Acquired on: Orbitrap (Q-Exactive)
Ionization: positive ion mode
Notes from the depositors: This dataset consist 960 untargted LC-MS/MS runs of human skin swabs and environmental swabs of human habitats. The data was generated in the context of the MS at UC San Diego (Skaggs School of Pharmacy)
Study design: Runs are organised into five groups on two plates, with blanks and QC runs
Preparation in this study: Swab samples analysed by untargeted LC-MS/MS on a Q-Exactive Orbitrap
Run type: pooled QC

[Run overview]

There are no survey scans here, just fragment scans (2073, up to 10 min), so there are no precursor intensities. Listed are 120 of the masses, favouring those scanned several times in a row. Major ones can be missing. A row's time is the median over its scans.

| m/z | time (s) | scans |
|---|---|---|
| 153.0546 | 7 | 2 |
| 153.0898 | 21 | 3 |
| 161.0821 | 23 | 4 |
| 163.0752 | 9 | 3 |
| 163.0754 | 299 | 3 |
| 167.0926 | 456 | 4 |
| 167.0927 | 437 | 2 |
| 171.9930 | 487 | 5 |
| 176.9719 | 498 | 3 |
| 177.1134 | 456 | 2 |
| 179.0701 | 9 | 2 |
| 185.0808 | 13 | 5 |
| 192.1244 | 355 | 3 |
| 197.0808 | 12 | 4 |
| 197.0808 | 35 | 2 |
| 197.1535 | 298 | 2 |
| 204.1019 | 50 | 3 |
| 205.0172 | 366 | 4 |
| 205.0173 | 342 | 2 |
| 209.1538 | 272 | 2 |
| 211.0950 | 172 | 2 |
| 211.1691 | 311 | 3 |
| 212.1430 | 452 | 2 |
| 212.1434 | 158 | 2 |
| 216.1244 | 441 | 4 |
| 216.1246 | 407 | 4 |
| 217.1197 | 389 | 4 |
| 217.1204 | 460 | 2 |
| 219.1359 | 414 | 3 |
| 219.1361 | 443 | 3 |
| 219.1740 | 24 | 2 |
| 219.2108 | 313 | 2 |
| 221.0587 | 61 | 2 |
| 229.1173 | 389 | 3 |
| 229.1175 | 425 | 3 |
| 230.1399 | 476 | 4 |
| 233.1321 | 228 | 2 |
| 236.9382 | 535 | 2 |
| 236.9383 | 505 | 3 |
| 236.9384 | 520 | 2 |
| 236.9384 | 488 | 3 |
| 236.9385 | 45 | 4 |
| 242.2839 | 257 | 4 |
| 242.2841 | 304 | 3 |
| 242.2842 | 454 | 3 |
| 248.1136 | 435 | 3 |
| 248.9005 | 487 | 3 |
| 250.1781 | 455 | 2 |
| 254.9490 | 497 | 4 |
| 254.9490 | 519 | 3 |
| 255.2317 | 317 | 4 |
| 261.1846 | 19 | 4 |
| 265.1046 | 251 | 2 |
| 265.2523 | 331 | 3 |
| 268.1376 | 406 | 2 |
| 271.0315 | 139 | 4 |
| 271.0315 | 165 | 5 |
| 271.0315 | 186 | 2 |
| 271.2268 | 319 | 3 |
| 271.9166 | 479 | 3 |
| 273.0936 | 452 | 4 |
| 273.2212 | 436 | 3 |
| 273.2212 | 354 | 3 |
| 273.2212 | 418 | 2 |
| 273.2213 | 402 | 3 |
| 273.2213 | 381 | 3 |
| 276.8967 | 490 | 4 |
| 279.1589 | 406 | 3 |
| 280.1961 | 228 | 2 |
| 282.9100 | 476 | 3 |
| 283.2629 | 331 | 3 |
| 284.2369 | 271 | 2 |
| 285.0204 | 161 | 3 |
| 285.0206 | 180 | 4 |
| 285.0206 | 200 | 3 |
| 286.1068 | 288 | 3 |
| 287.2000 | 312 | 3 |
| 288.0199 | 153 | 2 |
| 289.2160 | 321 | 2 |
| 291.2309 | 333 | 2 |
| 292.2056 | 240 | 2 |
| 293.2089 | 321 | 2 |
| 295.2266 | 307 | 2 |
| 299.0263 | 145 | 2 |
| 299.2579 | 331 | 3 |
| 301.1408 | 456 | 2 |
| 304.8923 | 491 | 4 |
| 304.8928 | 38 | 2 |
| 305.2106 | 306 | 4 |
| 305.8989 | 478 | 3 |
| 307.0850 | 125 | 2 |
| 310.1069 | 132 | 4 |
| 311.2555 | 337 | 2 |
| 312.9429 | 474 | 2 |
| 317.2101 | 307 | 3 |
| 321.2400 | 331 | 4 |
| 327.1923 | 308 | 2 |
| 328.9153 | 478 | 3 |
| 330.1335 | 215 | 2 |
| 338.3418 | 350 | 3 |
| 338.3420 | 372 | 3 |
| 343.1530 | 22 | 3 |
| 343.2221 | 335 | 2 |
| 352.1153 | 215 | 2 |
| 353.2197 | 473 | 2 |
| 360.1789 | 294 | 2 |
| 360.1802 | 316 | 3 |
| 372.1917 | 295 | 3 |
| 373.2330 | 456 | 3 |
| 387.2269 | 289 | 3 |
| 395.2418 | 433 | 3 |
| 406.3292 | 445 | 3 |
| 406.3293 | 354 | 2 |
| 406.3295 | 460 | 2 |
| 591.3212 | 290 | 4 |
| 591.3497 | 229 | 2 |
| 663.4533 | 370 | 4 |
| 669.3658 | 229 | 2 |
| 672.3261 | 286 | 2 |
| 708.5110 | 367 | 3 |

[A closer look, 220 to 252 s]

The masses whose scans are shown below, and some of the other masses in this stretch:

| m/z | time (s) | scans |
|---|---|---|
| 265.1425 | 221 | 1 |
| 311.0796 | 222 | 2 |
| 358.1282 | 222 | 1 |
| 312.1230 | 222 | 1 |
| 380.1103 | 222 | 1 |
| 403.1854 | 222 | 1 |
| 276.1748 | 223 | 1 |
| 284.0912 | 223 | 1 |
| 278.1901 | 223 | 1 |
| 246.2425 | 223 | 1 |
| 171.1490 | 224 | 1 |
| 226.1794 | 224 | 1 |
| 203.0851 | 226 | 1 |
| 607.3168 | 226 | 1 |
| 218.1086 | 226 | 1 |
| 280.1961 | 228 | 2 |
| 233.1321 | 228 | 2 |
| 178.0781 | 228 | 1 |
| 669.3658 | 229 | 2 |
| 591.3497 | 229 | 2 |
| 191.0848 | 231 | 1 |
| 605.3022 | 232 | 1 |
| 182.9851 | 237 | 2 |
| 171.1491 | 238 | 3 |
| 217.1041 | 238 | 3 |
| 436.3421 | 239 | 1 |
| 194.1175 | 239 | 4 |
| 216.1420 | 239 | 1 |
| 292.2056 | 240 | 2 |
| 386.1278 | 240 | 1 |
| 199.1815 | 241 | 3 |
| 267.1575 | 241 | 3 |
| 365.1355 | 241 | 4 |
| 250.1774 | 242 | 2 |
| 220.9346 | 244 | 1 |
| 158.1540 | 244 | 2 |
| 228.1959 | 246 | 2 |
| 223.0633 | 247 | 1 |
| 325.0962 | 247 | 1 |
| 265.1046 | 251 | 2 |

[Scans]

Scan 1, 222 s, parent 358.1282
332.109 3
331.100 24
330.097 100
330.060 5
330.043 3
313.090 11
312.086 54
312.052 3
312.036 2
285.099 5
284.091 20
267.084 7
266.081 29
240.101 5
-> Likely formula C19H19NO6 ([M+H]+, ion C19H20NO6+). Estimated probability 0.88.
Annotated peaks:
- 330.097 C17H16NO6+ (C2H4 lost)
- 284.091 C16H14NO4+ (C3H6O2 lost)
- 266.081 C16H12NO3+ (C3H8O3 lost)
- 240.101 C15H14NO2+ (C4H6O4 lost)
Structure candidates for C19H19NO6 [M+H]+, most likely first:
- CCOC(=O)c1cn2c(cc1=O)-c1cc3c(cc1CC2)OCC(O)CO3, p=0.10
- none of these, p=0.90

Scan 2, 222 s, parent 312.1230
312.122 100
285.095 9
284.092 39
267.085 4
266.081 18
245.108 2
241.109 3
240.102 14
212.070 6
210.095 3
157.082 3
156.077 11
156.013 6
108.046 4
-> Ion formula probably C18H18NO4+. This ion alone may not settle the call. Estimated probability 0.81.
Annotated peaks:
- 312.122 C18H18NO4+ (precursor)
- 284.092 C16H14NO4+ (C2H4 lost)
- 266.081 C16H12NO3+ (C2H6O lost)
- 240.102 C15H14NO2+ (C3H4O2 lost)
- 212.070 C13H10NO2+ (C5H8O2 lost)

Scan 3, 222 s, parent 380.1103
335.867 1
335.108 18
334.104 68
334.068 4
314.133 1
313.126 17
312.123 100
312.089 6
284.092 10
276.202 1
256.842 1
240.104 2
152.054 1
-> Comes out with scan 1, and the two masses fit one molecule, C19H19NO6, as [M+H]+ there and [M+Na]+ here. That would make the ion C19H19NNaO6+.
Annotated peaks:
- 334.104 C18H17NNaO4+ (CH2O2 lost)
- 312.123 C18H18NO4+ (CHNaO2 lost)
- 284.092 C16H14NO4+ (C3H5NaO2 lost)

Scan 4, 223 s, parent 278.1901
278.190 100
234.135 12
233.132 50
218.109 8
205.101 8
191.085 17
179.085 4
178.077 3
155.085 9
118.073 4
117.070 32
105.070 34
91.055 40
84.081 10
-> Composition C20H24N+; not identified further. Estimated probability 1.00. Likely class: Dibenzocycloheptenes.
Annotated peaks:
- 278.190 C20H24N+ (precursor)
- 218.109 C17H14+•
- 205.101 C16H13+ (C4H11N lost)
- 191.085 C15H11+ (C5H13N lost)
- 179.085 C14H11+ (C6H13N lost)
- 155.085 C12H11+ (C8H13N lost)
- 117.070 C9H9+ (C11H15N lost)
- 105.070 C8H9+ (C12H15N lost)
- 91.055 C7H7+ (C13H17N lost)
- 84.081 C5H10N+ (C15H14 lost)

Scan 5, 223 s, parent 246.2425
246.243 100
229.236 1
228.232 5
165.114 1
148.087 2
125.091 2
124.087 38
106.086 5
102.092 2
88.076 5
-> Composition C14H32NO2+; not identified further.

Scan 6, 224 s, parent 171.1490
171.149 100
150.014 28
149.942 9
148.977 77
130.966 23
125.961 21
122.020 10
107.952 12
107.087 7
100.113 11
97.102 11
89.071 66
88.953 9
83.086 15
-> Ion formula probably C9H19N2O+.

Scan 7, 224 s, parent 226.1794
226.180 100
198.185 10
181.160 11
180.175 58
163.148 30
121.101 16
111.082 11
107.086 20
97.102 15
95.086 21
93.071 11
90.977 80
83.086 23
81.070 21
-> Composition C13H24NO2+; not identified further. Estimated probability 1.00.
Annotated peaks:
- 226.180 C13H24NO2+ (precursor)
- 198.185 C12H24NO+ (CO lost)
- 181.160 C12H21O+ (CH3NO lost)
- 180.175 C12H22N+ (CH2O2 lost)
- 163.148 C12H19+ (CH5NO2 lost)
- 121.101 C9H13+ (C4H11NO2 lost)
- 107.086 C8H11+ (C5H13NO2 lost)
- 97.102 C7H13+ (C6H11NO2 lost)
- 95.086 C7H11+ (C6H13NO2 lost)
- 83.086 C6H11+ (C7H13NO2 lost)
- 81.070 C6H9+ (C7H15NO2 lost)
Structure candidates, most likely first:
- 13-amino-13-oxotridecanoic acid, NC(=O)CCCCCCCCCCCC(=O)O as [M+H-H2O]+ (in silico), p=0.09
- azacyclotetradecane-2,14-dione, O=C1CCCCCCCCCCCC(=O)N1 as [M+H]+, p=0.03
- 12-(methylamino)-12-oxododecanoic acid, CNC(=O)CCCCCCCCCCC(=O)O as [M+H-H2O]+, p=0.03
- none of these, p=0.85

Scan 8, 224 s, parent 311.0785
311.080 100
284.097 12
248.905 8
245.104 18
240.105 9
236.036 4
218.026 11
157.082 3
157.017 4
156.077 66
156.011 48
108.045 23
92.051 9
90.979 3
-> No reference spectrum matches. Formula: undetermined. By mass alone: 156.077 C6H10N3O2+, 108.045 C6H6NO+.

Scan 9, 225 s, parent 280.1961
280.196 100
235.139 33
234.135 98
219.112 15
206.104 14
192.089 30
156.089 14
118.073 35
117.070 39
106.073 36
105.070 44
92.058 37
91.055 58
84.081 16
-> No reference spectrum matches. Formula: undetermined.

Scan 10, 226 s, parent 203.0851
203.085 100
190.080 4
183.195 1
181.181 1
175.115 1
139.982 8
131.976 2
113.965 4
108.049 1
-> Likely inorganic or metal-containing ion. This scan alone may not settle the call. Estimated probability 0.78.

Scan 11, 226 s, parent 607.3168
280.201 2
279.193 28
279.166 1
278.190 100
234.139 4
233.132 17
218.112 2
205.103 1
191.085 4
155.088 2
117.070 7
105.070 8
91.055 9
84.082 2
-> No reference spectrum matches. Formula: undetermined. By mass alone: 117.070 C9H9+, 105.070 C8H9+, 91.055 C7H7+.

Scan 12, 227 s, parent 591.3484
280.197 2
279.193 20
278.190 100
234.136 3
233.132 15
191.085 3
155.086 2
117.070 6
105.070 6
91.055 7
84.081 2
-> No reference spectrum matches. Formula candidates: C29H55N2O6S2+, score 0.43. By mass alone: 117.070 C9H9+, 105.070 C8H9+, 91.055 C7H7+.

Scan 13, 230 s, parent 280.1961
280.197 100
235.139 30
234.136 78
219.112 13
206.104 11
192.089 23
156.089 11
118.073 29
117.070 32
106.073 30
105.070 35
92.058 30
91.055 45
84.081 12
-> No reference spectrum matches. Formula: undetermined.

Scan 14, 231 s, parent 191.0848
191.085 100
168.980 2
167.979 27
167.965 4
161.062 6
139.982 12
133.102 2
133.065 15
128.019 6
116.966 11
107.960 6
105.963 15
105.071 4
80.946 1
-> Composition C15H11+; not identified further. May be an in-source fragment.

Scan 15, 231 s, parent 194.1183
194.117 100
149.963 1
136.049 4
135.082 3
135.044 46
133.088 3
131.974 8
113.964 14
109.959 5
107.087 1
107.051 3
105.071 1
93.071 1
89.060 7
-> Ion formula probably C11H16NO2+. This scan alone may not settle the call. Estimated probability 0.89.
Annotated peaks:
- 194.117 C11H16NO2+ (precursor)
- 135.044 C8H7O2+ (C3H9N lost)

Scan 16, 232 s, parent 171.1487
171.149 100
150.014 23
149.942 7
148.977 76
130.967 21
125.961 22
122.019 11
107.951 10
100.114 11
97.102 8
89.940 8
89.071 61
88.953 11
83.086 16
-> Ion formula probably C9H19N2O+.

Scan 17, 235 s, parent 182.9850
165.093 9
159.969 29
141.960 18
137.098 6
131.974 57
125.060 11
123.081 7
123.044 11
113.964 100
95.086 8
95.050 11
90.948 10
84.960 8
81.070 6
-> Probably not a sample metabolite as such: iron adduct ion, FeC5H7N2O2+. This scan alone may not settle the call. Estimated probability 0.92.

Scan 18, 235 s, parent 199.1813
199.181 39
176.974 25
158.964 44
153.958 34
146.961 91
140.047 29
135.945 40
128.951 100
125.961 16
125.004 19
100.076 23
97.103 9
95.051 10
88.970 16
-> Ion formula probably C11H23N2O+. The call may need more than this one scan. Much of the strong signal is not assigned to this ion.

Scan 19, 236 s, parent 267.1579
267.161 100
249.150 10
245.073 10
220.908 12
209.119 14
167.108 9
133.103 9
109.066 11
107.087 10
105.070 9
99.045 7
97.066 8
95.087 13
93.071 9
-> Composition C15H23O4+; not identified further. This scan alone may not settle the call.

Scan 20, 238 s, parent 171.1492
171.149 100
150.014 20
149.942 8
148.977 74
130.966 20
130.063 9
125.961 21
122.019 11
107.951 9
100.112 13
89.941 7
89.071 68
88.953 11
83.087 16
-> Likely formula C9H18N2O ([M+H]+, ion C9H19N2O+).

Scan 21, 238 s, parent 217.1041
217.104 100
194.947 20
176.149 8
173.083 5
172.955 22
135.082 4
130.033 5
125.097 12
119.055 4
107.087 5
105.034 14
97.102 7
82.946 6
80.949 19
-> Likely inorganic or metal-containing ion. This scan alone may not settle the call. Estimated probability 0.78.

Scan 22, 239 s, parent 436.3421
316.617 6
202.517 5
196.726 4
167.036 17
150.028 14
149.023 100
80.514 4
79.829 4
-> Likely formula C26H42O4 ([M+NH4]+, ion C26H46NO4+). Estimated probability 0.84. Likely class: Benzene and substituted derivatives.
Annotated peaks:
- 149.023 C8H5O3+
Structure candidates for C26H42O4 [M+NH4]+, most likely first:
- Dinonyl phthalate, CCCCCCCCCOC(=O)c1ccccc1C(=O)OCCCCCCCCC, p=0.10
- dinonan-2-yl benzene-1,3-dicarboxylate, CCCCCCCC(C)OC(=O)c1cccc(C(=O)OC(C)CCCCCCC)c1, p=0.03
- Di(2,6-dimethyl-4-heptyl) phthalate, CC(C)CC(CC(C)C)OC(=O)c1ccccc1C(=O)OC(CC(C)C)CC(C)C, p=0.03
- none of these, p=0.84

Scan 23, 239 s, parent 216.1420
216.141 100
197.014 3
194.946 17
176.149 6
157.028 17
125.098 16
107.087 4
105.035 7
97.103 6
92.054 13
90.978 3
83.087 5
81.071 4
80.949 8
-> Ion formula probably C11H22NOS+. This scan alone may not settle the call.

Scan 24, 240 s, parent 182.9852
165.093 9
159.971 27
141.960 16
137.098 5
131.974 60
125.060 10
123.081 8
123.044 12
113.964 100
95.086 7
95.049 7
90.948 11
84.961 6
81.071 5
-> Probably not a sample metabolite as such: iron adduct ion, FeC5H7N2O2+. This scan alone may not settle the call. Estimated probability 0.92.

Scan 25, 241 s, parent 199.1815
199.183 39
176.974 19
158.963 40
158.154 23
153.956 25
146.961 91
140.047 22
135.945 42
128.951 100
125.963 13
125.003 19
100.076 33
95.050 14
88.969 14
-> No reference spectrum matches. Formula: undetermined. By mass alone: 100.076 C5H10NO+.

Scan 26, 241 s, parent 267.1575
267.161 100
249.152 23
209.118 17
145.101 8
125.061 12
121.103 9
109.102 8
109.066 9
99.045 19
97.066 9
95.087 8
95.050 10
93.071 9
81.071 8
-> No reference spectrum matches. Formula: undetermined. By mass alone: 145.101 C11H13+, 109.102 C8H13+.

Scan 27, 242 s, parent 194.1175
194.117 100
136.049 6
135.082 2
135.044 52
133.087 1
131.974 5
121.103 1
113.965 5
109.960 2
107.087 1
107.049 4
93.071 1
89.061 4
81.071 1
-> Composition C11H16NO2+; not identified further. This scan alone may not settle the call. Estimated probability 0.98.
Annotated peaks:
- 194.117 C11H16NO2+ (precursor)
- 135.044 C8H7O2+ (C3H9N lost)
- 107.049 C7H7O+ (C4H9NO lost)

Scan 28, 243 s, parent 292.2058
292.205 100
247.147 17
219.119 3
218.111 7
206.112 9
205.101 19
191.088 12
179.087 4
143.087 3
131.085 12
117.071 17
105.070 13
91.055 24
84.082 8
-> Composition C21H26N+; not identified further. This scan alone may not settle the call.

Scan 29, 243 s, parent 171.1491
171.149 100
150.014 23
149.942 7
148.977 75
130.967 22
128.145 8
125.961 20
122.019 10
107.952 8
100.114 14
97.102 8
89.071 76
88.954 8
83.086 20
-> Ion formula probably C9H19N2O+.

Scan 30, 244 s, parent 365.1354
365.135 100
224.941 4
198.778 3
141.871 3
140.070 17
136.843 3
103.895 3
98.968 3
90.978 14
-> Ion formula probably C20H22NaO5+. This ion alone may not settle the call.

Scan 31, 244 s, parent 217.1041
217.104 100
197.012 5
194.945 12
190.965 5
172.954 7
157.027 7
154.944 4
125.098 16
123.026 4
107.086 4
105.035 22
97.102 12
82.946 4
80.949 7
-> Likely inorganic or metal-containing ion. This scan alone may not settle the call. Estimated probability 0.78.

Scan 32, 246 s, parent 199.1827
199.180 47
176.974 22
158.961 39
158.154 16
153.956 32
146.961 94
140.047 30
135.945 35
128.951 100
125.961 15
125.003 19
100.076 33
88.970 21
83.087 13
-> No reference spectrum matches. Formula: undetermined. By mass alone: 100.076 C5H10NO+.

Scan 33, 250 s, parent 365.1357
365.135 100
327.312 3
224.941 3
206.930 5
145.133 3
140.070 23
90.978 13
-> Ion formula probably C20H22NaO5+. This ion alone may not settle the call.

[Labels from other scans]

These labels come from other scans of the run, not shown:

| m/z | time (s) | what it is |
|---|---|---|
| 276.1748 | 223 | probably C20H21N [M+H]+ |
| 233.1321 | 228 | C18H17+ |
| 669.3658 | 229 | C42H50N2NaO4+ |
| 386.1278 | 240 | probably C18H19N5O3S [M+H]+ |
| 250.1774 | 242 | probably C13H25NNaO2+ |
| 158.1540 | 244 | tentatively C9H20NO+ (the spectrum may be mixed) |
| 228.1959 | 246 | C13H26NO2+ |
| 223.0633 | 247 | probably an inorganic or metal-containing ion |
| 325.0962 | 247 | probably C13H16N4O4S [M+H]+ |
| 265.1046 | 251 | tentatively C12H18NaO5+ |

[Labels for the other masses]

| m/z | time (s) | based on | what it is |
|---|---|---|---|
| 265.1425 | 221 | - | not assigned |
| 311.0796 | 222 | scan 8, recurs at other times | not assigned (perhaps background, or a peak's tail) |
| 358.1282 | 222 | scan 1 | probably C19H19NO6 [M+H]+ |
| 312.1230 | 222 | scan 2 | tentatively C18H18NO4+ |
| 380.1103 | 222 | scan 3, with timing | probably [M+Na]+ of the molecule that gives 358.1282 (C19H19NO6) |
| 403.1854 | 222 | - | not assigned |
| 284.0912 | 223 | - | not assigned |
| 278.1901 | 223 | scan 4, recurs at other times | C20H24N+ (perhaps background, or a peak's tail) |
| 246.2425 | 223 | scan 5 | probably C14H32NO2+ |
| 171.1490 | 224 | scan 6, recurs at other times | tentatively C9H19N2O+ (perhaps background, or a peak's tail) |
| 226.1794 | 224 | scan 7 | C13H24NO2+ |
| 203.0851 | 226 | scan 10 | probably an inorganic or metal-containing ion |
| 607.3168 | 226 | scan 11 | not assigned |
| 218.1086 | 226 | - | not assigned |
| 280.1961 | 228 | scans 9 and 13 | not assigned |
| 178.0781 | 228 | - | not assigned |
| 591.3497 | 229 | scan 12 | not assigned |
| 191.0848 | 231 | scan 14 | probably C15H11+ |
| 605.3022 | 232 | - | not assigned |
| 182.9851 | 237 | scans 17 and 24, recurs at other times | probably an iron adduct ion (perhaps background, or a peak's tail) |
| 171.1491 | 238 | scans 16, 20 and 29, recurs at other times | probably C9H18N2O [M+H]+ (perhaps background, or a peak's tail) |
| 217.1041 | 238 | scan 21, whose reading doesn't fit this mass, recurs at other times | not assigned (perhaps background, or a peak's tail) |
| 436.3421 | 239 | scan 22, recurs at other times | probably C26H42O4 [M+NH4]+ (perhaps background, or a peak's tail) |
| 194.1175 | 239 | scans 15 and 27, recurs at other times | tentatively C11H16NO2+ (perhaps background, or a peak's tail) |
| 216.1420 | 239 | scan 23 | tentatively C11H22NOS+ |
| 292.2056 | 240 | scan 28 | probably C21H26N+ |
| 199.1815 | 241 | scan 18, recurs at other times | tentatively C11H23N2O+ (the spectrum may be mixed) (perhaps background, or a peak's tail) |
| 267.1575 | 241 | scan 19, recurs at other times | probably C15H23O4+ (perhaps background, or a peak's tail) |
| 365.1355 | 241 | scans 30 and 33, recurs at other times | tentatively C20H22NaO5+ (perhaps background, or a peak's tail) |
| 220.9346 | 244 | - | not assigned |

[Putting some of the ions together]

- At 222 s, 2 masses probably come from one molecule, C19H19NO6: 358.1282 [M+H]+ and 380.1103 [M+Na]+.